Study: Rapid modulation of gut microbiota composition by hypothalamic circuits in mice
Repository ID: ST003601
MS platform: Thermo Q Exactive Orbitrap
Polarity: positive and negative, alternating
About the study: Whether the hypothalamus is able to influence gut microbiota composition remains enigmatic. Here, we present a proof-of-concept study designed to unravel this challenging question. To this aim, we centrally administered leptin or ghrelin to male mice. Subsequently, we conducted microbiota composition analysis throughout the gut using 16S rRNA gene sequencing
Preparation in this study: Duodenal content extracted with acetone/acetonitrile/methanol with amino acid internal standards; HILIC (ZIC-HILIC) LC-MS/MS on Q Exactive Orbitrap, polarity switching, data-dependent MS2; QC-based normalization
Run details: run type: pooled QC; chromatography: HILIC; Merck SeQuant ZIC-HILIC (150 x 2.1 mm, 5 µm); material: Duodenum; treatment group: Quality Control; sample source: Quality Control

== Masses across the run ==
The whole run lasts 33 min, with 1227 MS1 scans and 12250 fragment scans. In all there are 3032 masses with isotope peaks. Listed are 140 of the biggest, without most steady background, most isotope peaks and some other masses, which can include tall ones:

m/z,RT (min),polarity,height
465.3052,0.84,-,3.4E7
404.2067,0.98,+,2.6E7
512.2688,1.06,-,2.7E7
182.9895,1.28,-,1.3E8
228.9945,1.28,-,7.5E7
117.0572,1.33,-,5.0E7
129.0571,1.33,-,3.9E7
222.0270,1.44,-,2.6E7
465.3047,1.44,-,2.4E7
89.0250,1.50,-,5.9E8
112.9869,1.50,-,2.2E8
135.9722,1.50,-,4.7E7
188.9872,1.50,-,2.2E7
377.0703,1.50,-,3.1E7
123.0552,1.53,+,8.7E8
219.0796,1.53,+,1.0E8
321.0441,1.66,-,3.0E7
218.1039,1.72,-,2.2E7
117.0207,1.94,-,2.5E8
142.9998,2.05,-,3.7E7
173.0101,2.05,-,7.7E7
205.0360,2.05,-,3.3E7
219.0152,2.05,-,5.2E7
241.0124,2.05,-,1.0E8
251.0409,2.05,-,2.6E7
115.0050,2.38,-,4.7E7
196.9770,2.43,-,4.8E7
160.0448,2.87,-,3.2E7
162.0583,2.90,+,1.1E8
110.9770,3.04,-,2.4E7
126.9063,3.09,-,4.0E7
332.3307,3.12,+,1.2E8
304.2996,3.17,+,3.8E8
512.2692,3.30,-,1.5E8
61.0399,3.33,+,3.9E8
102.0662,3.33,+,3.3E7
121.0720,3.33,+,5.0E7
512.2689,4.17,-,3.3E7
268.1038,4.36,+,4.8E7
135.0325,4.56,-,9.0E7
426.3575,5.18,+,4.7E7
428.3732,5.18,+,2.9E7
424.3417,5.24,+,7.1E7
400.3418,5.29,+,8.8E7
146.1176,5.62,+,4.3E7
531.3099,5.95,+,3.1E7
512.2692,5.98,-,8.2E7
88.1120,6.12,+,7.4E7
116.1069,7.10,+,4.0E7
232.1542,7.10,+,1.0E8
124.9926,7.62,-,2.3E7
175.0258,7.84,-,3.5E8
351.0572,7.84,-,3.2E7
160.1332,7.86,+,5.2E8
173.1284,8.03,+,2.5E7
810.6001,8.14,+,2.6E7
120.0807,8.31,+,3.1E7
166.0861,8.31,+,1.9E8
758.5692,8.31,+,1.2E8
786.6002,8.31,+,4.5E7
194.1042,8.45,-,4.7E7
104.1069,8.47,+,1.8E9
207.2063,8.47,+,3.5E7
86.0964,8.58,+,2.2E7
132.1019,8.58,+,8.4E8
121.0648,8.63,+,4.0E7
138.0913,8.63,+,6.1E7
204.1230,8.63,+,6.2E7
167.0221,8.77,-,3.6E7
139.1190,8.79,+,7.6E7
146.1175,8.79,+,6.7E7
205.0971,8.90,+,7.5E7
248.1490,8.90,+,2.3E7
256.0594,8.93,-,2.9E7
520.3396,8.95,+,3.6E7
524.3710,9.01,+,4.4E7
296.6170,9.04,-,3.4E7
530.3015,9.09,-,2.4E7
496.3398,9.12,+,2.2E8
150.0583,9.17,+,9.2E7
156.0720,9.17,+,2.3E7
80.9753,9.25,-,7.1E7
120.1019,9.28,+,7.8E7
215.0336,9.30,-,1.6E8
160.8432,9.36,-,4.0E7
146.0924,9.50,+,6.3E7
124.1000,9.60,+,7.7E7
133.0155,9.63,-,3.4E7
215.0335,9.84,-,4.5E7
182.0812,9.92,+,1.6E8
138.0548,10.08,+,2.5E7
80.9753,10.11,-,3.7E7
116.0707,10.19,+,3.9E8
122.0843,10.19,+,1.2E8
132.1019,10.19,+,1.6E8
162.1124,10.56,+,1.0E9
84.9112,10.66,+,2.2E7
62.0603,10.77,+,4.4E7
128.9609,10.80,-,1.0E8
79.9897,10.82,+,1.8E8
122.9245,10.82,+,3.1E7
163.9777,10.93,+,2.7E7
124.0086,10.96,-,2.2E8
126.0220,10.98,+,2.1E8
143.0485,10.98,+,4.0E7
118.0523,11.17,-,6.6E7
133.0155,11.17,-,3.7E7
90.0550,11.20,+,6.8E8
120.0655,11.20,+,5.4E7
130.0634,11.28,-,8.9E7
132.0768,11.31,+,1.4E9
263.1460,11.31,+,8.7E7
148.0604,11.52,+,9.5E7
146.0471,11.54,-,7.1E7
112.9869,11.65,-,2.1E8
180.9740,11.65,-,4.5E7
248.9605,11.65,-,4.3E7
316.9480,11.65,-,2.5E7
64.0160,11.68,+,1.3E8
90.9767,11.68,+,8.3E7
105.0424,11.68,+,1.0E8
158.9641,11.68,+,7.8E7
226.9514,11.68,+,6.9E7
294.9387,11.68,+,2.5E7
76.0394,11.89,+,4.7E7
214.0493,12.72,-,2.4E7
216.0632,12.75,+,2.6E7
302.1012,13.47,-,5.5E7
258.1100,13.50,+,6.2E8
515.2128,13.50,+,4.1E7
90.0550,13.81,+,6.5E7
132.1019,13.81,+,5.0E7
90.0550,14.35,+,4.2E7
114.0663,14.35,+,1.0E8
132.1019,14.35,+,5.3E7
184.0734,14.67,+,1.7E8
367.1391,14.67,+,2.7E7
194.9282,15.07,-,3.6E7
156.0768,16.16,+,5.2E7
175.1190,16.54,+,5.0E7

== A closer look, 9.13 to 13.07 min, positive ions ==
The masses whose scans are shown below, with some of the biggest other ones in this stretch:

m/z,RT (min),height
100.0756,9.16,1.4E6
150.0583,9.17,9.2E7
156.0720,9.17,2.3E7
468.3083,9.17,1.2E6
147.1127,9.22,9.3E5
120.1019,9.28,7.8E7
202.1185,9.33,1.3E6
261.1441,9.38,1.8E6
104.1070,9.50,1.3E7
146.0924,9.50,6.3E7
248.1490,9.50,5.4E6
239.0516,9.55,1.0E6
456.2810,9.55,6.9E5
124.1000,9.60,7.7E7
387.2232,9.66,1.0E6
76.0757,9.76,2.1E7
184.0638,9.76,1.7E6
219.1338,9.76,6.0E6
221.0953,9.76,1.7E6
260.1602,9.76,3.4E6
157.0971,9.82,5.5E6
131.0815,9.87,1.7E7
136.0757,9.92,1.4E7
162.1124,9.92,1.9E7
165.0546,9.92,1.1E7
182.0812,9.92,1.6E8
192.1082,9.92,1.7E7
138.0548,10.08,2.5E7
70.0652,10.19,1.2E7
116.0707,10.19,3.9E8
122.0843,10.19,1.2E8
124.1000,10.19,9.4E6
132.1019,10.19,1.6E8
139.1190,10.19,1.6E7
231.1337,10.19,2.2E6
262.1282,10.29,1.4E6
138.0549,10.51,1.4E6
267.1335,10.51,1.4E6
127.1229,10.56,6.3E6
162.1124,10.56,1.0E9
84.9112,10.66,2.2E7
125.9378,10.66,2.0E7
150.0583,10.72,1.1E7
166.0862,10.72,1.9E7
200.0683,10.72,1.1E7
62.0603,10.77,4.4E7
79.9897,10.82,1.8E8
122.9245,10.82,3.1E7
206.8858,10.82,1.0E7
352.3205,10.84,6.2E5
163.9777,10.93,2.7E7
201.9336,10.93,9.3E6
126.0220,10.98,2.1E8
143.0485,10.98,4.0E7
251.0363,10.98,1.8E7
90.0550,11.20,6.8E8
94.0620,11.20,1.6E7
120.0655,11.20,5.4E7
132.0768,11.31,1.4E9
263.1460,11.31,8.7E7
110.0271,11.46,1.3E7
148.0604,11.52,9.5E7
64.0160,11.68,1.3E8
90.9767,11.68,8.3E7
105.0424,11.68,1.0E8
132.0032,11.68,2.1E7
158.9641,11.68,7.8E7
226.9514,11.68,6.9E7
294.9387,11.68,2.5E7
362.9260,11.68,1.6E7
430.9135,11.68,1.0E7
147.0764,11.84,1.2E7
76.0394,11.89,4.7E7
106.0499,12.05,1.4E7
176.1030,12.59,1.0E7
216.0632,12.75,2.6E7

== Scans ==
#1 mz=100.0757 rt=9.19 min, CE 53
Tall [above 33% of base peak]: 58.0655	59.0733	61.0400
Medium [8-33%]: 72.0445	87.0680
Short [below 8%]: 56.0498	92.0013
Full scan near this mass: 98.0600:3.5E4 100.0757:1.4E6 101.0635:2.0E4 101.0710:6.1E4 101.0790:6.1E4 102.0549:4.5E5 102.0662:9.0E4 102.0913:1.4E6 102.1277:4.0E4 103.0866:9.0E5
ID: Fragments: 72.0445 C3H6NO+, 58.0655 C3H8N+, 56.0498 C3H6N+. Ion formula C5H10NO+; adduct and structure open. Confidence 0.99.

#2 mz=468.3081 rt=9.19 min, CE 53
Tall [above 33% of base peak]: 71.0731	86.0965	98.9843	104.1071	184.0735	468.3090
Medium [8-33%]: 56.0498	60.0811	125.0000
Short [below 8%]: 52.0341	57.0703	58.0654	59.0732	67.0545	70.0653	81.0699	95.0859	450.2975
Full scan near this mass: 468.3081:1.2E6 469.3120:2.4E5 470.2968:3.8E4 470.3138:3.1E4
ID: Level 3: LPC 14:0 | C22H46NO7P | [M+H]+. Branching and the place of the chain on the backbone are not determined.

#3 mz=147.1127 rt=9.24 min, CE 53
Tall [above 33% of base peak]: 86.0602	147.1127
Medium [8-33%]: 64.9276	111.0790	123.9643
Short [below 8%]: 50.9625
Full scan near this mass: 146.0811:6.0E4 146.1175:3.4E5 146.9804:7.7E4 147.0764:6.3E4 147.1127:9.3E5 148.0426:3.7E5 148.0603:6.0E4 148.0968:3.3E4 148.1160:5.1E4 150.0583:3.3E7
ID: Ion formula C6H15N2O2+; adduct and structure open. Confidence 0.96.

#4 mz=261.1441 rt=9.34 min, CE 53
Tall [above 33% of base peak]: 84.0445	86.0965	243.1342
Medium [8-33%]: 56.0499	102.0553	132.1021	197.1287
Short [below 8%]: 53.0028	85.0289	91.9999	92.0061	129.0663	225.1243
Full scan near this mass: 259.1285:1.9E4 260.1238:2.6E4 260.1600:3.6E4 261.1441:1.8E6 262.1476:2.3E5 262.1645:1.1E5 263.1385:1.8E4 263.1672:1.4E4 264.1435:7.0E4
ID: C11H21N2O5+; most likely C11H20N2O5 as [M+H]+. No structure assigned. Confidence 0.97. Class: Carboxylic acids and derivatives.
Structure candidates for C11H20N2O5 [M+H]+, most likely first:
glutamylisoleucine, CCC(C)C(NC(=O)C(N)CCC(=O)O)C(=O)O (0.43)
Glu-Leu, CC(C)CC(NC(=O)C(N)CCC(=O)O)C(=O)O (0.03)
gamma-Glu-Ile, CCC(C)C(NC(=O)CCC(N)C(=O)O)C(=O)O (0.03)
not listed (0.51)

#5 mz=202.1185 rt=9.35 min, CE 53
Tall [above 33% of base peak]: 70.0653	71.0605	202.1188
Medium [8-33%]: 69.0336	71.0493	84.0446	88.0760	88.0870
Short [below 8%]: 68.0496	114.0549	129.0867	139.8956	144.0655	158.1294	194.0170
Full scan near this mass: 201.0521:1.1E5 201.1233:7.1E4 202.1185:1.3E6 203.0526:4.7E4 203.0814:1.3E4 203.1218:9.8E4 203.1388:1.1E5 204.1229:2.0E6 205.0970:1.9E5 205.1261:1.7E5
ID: Losses: CO2 (carbon dioxide) to 158.1294. Level 3: C8H15N3O3 | [M+H]+ | 2-Oxo-5-(3,3-dimethylguanidine-1-yl)pentanoic acid or isomer | CN(C)C(=N)NCCCC(=O)C(=O)O

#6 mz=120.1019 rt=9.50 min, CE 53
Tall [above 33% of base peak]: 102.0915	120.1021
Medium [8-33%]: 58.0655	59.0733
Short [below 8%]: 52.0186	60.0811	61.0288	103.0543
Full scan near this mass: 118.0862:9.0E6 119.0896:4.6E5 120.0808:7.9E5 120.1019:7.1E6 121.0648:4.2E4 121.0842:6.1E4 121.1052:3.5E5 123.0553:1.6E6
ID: Assigned ions: 102.0915 C5H12NO+, 60.0811 C3H10N+, 58.0655 C3H8N+. Ion formula C5H14NO2+; adduct and structure open. Confidence 1.00. Class: Organonitrogen compounds.
Structure candidates for C5H13NO2 [M+H]+, most likely first:
1-hydroxy-2-(trimethylazaniumyl)ethanolate, C[N+](C)(C)CC([O-])O (0.47)
not listed (0.53)

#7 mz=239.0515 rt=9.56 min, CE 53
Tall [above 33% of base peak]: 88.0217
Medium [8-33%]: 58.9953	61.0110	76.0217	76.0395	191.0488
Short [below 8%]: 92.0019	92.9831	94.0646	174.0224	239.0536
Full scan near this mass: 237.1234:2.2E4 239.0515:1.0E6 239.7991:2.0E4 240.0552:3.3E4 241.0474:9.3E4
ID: Peaks explained: 88.0217 C3H6NS+, 61.0110 C2H5S+, 58.9953 C2H3S+. C7H15N2O3S2+; most likely C7H14N2O3S2 as [M+H]+. No structure assigned. Confidence 0.96. Class: Carboxylic acids and derivatives.
Structure candidates for C7H14N2O3S2 [M+H]+, most likely first:
CSCSCC(N)C(=O)NCC(=O)O (in silico) (0.20)
not listed (0.80)

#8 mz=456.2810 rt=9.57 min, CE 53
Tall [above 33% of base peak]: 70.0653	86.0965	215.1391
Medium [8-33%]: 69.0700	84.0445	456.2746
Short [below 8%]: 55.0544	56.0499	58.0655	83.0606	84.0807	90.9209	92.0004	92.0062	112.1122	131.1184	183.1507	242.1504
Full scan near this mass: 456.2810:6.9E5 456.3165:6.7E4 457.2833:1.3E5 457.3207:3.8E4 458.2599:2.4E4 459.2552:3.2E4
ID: Fragment formulas: 242.1504 C11H20N3O3+, 215.1391 C10H19N2O3+, 86.0965 C5H12N+, 84.0445 C4H6NO+, 70.0653 C4H8N+, 69.0700 C5H9+. Ion formula C21H38N5O6+; adduct and structure open. Confidence 1.00. Class: Polypeptides.

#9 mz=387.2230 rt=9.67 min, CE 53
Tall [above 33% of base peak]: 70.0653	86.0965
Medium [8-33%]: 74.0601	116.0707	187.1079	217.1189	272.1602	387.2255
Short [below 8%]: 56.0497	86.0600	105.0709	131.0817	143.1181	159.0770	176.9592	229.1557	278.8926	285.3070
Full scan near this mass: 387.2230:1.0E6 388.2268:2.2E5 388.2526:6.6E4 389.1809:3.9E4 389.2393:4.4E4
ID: C17H31N4O6+; most likely C17H30N4O6 as [M+H]+. No structure assigned. Confidence 0.98. Class: Polypeptides.

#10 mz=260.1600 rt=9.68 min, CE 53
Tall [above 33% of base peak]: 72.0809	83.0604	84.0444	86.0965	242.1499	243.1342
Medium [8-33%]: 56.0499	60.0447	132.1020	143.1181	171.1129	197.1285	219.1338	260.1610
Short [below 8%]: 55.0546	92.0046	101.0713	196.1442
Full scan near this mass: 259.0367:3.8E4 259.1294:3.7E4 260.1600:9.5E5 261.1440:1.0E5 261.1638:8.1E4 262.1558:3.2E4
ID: C11H22N3O4+; most likely C11H21N3O4 as [M+H]+. No structure assigned. Confidence 0.96. Class: Carboxylic acids and derivatives.
Structure candidates for C11H21N3O4 [M+H]+, most likely first:
Gln-Ile, CCC(C)C(NC(=O)C(N)CCC(N)=O)C(=O)O (0.13)
Gln-Leu, CC(C)CC(NC(=O)C(N)CCC(N)=O)C(=O)O (0.04)
not listed (0.83)

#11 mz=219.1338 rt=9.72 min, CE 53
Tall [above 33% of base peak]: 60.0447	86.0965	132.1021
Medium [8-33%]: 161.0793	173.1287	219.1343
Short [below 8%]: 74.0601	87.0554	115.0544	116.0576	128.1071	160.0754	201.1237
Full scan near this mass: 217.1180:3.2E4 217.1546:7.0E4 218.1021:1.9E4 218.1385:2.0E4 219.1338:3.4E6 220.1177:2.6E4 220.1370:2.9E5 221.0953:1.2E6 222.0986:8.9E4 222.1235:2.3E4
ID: Appears at about the same time as scan 10, which has this ion among its fragments, so it may be a piece broken off in the ion source. Without that clue: Neutral formula C9H18N2O4 ([M+H]+); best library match Serylleucine, SMILES CC(C)CC(NC(=O)C(N)CO)C(=O)O. No standard was run, so an isomer is possible.

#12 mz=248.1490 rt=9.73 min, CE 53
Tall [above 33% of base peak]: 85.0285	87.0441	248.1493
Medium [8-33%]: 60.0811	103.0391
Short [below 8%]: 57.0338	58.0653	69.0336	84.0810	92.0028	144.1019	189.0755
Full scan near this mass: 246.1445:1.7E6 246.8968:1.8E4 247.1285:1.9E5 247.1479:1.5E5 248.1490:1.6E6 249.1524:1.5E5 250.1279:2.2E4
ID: Fragments are those of a acylcarnitine. Mass fits CAR 4:0;O, C11H21NO5, as [M+H]+.

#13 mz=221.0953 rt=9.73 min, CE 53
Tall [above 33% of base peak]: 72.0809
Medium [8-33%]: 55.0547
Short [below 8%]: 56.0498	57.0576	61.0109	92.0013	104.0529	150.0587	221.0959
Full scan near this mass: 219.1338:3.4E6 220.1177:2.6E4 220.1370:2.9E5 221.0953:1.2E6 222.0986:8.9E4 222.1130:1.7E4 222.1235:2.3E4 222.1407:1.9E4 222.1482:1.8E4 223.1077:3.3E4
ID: Ion formula C8H17N2O3S+; adduct and structure open. Confidence 1.00. Class: Carboxylic acids and derivatives.

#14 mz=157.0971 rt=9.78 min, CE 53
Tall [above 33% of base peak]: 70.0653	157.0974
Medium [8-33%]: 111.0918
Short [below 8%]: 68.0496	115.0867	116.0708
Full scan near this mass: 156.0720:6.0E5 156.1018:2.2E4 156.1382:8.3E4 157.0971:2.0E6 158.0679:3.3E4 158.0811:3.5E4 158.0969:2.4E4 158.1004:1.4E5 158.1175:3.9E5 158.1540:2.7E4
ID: C7H13N2O2+; most likely C7H12N2O2 as [M+H]+. No structure assigned. Confidence 0.90. Class: Carboxylic acids and derivatives.
Structure candidates for C7H12N2O2 [M+H]+, most likely first:
4-Homoectoine, CC1=NCCCC(C(=O)O)N1 (0.18)
not listed (0.82)

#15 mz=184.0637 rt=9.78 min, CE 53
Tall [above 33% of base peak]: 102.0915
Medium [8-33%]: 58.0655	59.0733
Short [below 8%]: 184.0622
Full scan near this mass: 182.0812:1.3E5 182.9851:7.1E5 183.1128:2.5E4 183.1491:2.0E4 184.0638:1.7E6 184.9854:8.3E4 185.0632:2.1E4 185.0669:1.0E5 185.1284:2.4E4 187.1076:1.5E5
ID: Ion formula C5H14NO4S+; adduct and structure open. Confidence 0.99. Class: Organic sulfonic acids and derivatives.

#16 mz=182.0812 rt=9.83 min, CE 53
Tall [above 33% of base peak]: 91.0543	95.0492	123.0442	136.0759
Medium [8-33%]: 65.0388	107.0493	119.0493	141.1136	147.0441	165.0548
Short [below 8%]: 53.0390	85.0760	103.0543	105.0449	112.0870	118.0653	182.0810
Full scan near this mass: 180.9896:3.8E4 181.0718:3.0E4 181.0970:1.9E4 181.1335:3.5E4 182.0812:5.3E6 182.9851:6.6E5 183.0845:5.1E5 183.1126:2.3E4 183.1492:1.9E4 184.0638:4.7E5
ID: [M+H]+ of Tyrosine (C9H11NO3); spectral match. NC(Cc1ccc(O)cc1)C(=O)O. (Carboxylic acids and derivatives)

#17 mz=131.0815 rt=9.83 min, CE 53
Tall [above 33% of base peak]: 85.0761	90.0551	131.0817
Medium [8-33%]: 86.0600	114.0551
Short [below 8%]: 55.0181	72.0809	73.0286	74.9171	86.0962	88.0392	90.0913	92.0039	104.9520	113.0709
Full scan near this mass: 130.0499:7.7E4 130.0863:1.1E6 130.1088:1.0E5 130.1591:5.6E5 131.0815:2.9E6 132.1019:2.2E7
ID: Assigned product ions: 90.0551 C3H8NO2+, 85.0761 C4H9N2+. Ion formula C5H11N2O2+; adduct and structure open. Confidence 1.00. Class: Carboxylic acids and derivatives.

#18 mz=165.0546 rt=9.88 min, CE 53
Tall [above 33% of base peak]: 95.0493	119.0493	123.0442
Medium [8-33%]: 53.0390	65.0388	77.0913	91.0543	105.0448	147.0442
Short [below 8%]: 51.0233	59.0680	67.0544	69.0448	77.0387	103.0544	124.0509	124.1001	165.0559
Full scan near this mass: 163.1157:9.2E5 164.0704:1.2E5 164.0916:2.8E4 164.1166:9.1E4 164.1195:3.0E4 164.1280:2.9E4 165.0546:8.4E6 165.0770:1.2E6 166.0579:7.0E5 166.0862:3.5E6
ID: Elutes with scan 16, and together they fit one molecule, C9H11NO3, as [M+H]+ there and [M+H-NH3]+ here. The ion is then C9H9O3+.

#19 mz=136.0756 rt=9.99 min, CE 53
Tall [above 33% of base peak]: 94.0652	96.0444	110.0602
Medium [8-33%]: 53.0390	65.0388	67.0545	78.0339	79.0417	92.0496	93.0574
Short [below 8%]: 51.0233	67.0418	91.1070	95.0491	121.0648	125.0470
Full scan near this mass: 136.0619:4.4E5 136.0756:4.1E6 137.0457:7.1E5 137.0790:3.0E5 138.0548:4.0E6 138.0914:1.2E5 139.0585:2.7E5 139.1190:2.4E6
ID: Elutes with scan 16, which has this ion among its fragments, so it may be a piece formed before the scan. From this scan alone: Ion formula C8H10NO+; adduct and structure open. Confidence 1.00.

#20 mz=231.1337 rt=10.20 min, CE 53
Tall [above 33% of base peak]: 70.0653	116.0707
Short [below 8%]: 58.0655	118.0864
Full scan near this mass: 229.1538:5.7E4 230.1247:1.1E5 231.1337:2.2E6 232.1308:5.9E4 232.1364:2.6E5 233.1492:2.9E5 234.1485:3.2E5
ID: Ion formula C10H19N2O4+; adduct and structure open. Confidence 0.99.

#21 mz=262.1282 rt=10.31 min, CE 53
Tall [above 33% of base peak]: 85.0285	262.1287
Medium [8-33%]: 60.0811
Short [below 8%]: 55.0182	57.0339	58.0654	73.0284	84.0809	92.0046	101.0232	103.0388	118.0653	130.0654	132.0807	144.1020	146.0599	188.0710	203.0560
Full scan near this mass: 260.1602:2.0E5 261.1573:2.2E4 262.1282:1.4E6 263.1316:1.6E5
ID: Peaks explained: 103.0388 C4H7O3+, 85.0285 C4H5O2+, 60.0811 C3H10N+, 57.0339 C3H5O+. Lipid: CAR 4:1;O2 (C11H19NO6, [M+H]+).

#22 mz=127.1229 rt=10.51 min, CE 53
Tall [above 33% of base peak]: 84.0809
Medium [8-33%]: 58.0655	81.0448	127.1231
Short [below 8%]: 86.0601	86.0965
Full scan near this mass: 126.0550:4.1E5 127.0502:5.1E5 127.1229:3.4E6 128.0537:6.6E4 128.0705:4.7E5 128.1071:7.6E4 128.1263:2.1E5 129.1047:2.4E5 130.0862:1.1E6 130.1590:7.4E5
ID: C7H15N2+; most likely C7H14N2 as [M+H]+. No structure assigned. Confidence 0.72.

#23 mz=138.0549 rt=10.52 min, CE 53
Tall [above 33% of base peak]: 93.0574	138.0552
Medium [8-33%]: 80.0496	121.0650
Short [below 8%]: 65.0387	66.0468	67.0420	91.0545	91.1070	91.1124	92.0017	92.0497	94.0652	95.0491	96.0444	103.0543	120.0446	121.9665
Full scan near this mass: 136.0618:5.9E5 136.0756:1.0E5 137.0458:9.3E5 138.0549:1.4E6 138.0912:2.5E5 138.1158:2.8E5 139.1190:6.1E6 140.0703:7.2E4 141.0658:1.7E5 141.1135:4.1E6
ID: Peaks explained: 120.0446 C7H6NO+, 96.0444 C5H6NO+, 94.0652 C6H8N+, 92.0497 C6H6N+, 80.0496 C5H6N+, 65.0387 C5H5+. Ion formula C7H8NO2+; adduct and structure open. Confidence 1.00. Class: Pyridines and derivatives.

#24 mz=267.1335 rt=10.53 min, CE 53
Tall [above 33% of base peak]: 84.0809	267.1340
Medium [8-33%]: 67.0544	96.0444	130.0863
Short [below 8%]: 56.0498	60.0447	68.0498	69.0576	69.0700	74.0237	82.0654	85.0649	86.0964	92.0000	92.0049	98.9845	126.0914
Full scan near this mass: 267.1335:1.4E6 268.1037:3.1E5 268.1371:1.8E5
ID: Assigned product ions: 130.0863 C6H12NO2+, 96.0444 C5H6NO+, 86.0964 C5H12N+, 85.0649 C5H9O+, 84.0809 C5H10N+, 67.0544 C5H7+. C13H19N2O4+; most likely C13H18N2O4 as [M+H]+. No structure assigned. Confidence 0.71. Class: Carboxylic acids and derivatives.
Structure candidates for C13H18N2O4 [M+H]+, most likely first:
CC(=O)NC(CCCCn1ccc(=O)cc1)C(=O)O (in silico) (0.12)
CC(=O)NC(CCCC[n+]1cccc(O)c1)C(=O)[O-] (in silico) (0.03)
not listed (0.85)

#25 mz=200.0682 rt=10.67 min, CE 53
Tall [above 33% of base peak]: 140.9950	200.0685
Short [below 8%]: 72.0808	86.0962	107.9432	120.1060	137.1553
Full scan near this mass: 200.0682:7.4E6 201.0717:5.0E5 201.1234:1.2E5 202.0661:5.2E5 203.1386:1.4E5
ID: Ion formula C7H15KNO3+; adduct and structure open. Confidence 0.98. Class: Organonitrogen compounds. This ion alone may not settle the call.

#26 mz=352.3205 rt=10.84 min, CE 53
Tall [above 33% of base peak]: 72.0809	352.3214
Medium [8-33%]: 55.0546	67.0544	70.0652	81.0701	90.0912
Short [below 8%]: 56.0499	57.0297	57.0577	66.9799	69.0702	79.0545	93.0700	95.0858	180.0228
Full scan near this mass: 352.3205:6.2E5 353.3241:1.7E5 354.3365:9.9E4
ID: Tentatively 2-(dimethylamino)ethyl (9Z,12Z)-octadeca-9,12-dienoate, CCCCCC=CCC=CCCCCCCCC(=O)OCCN(C)C or a related isomer (C22H41NO2, [M+H]+). Confidence 0.55. Class: Fatty Acyls.

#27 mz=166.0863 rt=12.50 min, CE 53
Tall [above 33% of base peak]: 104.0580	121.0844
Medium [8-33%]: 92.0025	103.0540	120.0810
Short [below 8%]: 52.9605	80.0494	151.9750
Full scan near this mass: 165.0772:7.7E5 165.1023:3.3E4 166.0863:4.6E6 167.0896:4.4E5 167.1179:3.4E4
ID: Precursor loses CH2O2 to 120.0810. Fragments: 120.0810 C8H10N+, 103.0540 C8H7+, 80.0494 C5H6N+. Ion formula C9H12NO2+; adduct and structure open. Some main peaks are unassigned, so the spectrum may be mixed.

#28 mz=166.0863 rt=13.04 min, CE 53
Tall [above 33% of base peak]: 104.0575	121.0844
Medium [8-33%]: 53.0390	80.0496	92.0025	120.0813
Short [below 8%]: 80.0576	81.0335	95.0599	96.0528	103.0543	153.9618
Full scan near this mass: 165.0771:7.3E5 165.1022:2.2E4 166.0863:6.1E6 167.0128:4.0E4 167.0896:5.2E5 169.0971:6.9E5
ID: Precursor loses CH2O2 to 120.0813. Fragment formulas: 120.0813 C8H10N+, 80.0496 C5H6N+, 53.0390 C4H5+. Ion formula C9H12NO2+; adduct and structure open. Some main peaks are unassigned, so the spectrum may be mixed.

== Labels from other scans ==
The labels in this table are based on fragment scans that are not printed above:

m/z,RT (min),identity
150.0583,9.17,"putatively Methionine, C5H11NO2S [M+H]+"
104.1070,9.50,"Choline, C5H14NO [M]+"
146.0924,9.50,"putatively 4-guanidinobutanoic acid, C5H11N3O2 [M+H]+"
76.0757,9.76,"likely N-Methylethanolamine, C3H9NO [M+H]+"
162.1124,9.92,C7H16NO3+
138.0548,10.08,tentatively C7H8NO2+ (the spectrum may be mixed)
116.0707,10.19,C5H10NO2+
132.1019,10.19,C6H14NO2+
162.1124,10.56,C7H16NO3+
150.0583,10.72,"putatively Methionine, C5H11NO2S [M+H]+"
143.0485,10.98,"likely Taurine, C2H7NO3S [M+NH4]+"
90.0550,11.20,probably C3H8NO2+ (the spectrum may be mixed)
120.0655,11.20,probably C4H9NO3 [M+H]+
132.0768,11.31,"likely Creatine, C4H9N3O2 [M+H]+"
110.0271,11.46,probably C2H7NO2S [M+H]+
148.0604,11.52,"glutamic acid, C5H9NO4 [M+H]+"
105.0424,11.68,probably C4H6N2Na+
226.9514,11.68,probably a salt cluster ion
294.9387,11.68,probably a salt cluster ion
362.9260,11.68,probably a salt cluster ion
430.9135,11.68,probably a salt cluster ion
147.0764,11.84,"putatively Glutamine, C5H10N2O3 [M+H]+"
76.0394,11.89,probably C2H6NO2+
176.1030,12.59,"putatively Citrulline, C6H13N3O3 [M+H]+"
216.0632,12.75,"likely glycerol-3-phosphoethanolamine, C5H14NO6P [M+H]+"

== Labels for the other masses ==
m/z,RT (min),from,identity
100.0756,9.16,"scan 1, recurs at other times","C5H10NO+ (perhaps background, or a peak's tail)"
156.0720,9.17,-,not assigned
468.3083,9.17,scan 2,"LPC 14:0, C22H46NO7P [M+H]+"
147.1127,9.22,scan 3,C6H15N2O2+
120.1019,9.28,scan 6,C5H14NO2+
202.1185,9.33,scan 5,"tentatively 2-Oxo-5-(3,3-dimethylguanidine-1-yl)pentanoic acid or an isomer, C8H15N3O3 [M+H]+"
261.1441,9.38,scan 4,probably C11H20N2O5 [M+H]+
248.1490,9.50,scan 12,"CAR 4:0;O, C11H21NO5 [M+H]+"
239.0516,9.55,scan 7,probably C7H14N2O3S2 [M+H]+
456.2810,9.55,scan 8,C21H38N5O6+
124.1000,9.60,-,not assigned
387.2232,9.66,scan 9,probably C17H30N4O6 [M+H]+
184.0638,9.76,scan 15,C5H14NO4S+
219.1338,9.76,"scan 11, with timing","putatively Serylleucine or an isomer, C9H18N2O4 [M+H]+, though it may just be an in-source fragment of the molecule that gives 260.1602 (C11H21N3O4)"
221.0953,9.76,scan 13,C8H17N2O3S+
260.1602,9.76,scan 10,probably C11H21N3O4 [M+H]+
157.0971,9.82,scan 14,probably C7H12N2O2 [M+H]+
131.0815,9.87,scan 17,C5H11N2O2+
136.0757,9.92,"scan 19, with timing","C8H10NO+, probably an in-source fragment of the molecule that gives 182.0812 (putatively Tyrosine)"
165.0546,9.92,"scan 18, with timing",probably [M+H-NH3]+ of the molecule that gives 182.0812 (putatively Tyrosine)
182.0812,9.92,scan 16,"putatively Tyrosine, C9H11NO3 [M+H]+"
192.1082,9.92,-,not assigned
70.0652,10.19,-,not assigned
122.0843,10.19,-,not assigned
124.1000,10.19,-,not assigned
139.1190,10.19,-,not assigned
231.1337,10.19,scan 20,C10H19N2O4+
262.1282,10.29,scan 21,"CAR 4:1;O2, C11H19NO6 [M+H]+"
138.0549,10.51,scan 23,C7H8NO2+
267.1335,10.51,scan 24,probably C13H18N2O4 [M+H]+
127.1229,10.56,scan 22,probably C7H14N2 [M+H]+
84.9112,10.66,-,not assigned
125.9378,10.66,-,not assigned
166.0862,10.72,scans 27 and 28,probably C9H12NO2+ (the spectrum may be mixed)
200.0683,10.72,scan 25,probably C7H15KNO3+
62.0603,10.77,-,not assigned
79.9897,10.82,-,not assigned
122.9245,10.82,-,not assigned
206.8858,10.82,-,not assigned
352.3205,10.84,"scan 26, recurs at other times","tentatively 2-(dimethylamino)ethyl (9Z,12Z)-octadeca-9,12-dienoate or an isomer, C22H41NO2 [M+H]+ (perhaps background, or a peak's tail)"
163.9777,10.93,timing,probably [M+K]+ of the molecule that gives 143.0485 (likely Taurine)
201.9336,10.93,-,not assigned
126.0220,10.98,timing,probably [M+H]+ of the molecule that gives 143.0485 (likely Taurine)
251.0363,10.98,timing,probably [2M+H]+ of the molecule that gives 143.0485 (likely Taurine)
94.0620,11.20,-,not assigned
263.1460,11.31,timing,probably [2M+H]+ of the molecule that gives 132.0768 (likely Creatine)
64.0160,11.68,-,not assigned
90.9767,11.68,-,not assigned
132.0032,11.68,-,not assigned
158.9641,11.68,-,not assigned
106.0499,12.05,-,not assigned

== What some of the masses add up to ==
- At 9.92 min, 3 masses probably come from one molecule, putatively Tyrosine (C9H11NO3): 182.0812 [M+H]+, 165.0546 [M+H-NH3]+ and 136.0757 fragment.
- At 10.98 min, 4 masses probably come from one molecule, likely Taurine (C2H7NO3S): 143.0485 [M+NH4]+, 126.0220 [M+H]+, 163.9777 [M+K]+ and 251.0363 [2M+H]+.
- At 11.31 min, 2 masses probably come from one molecule, likely Creatine (C4H9N3O2): 132.0768 [M+H]+ and 263.1460 [2M+H]+.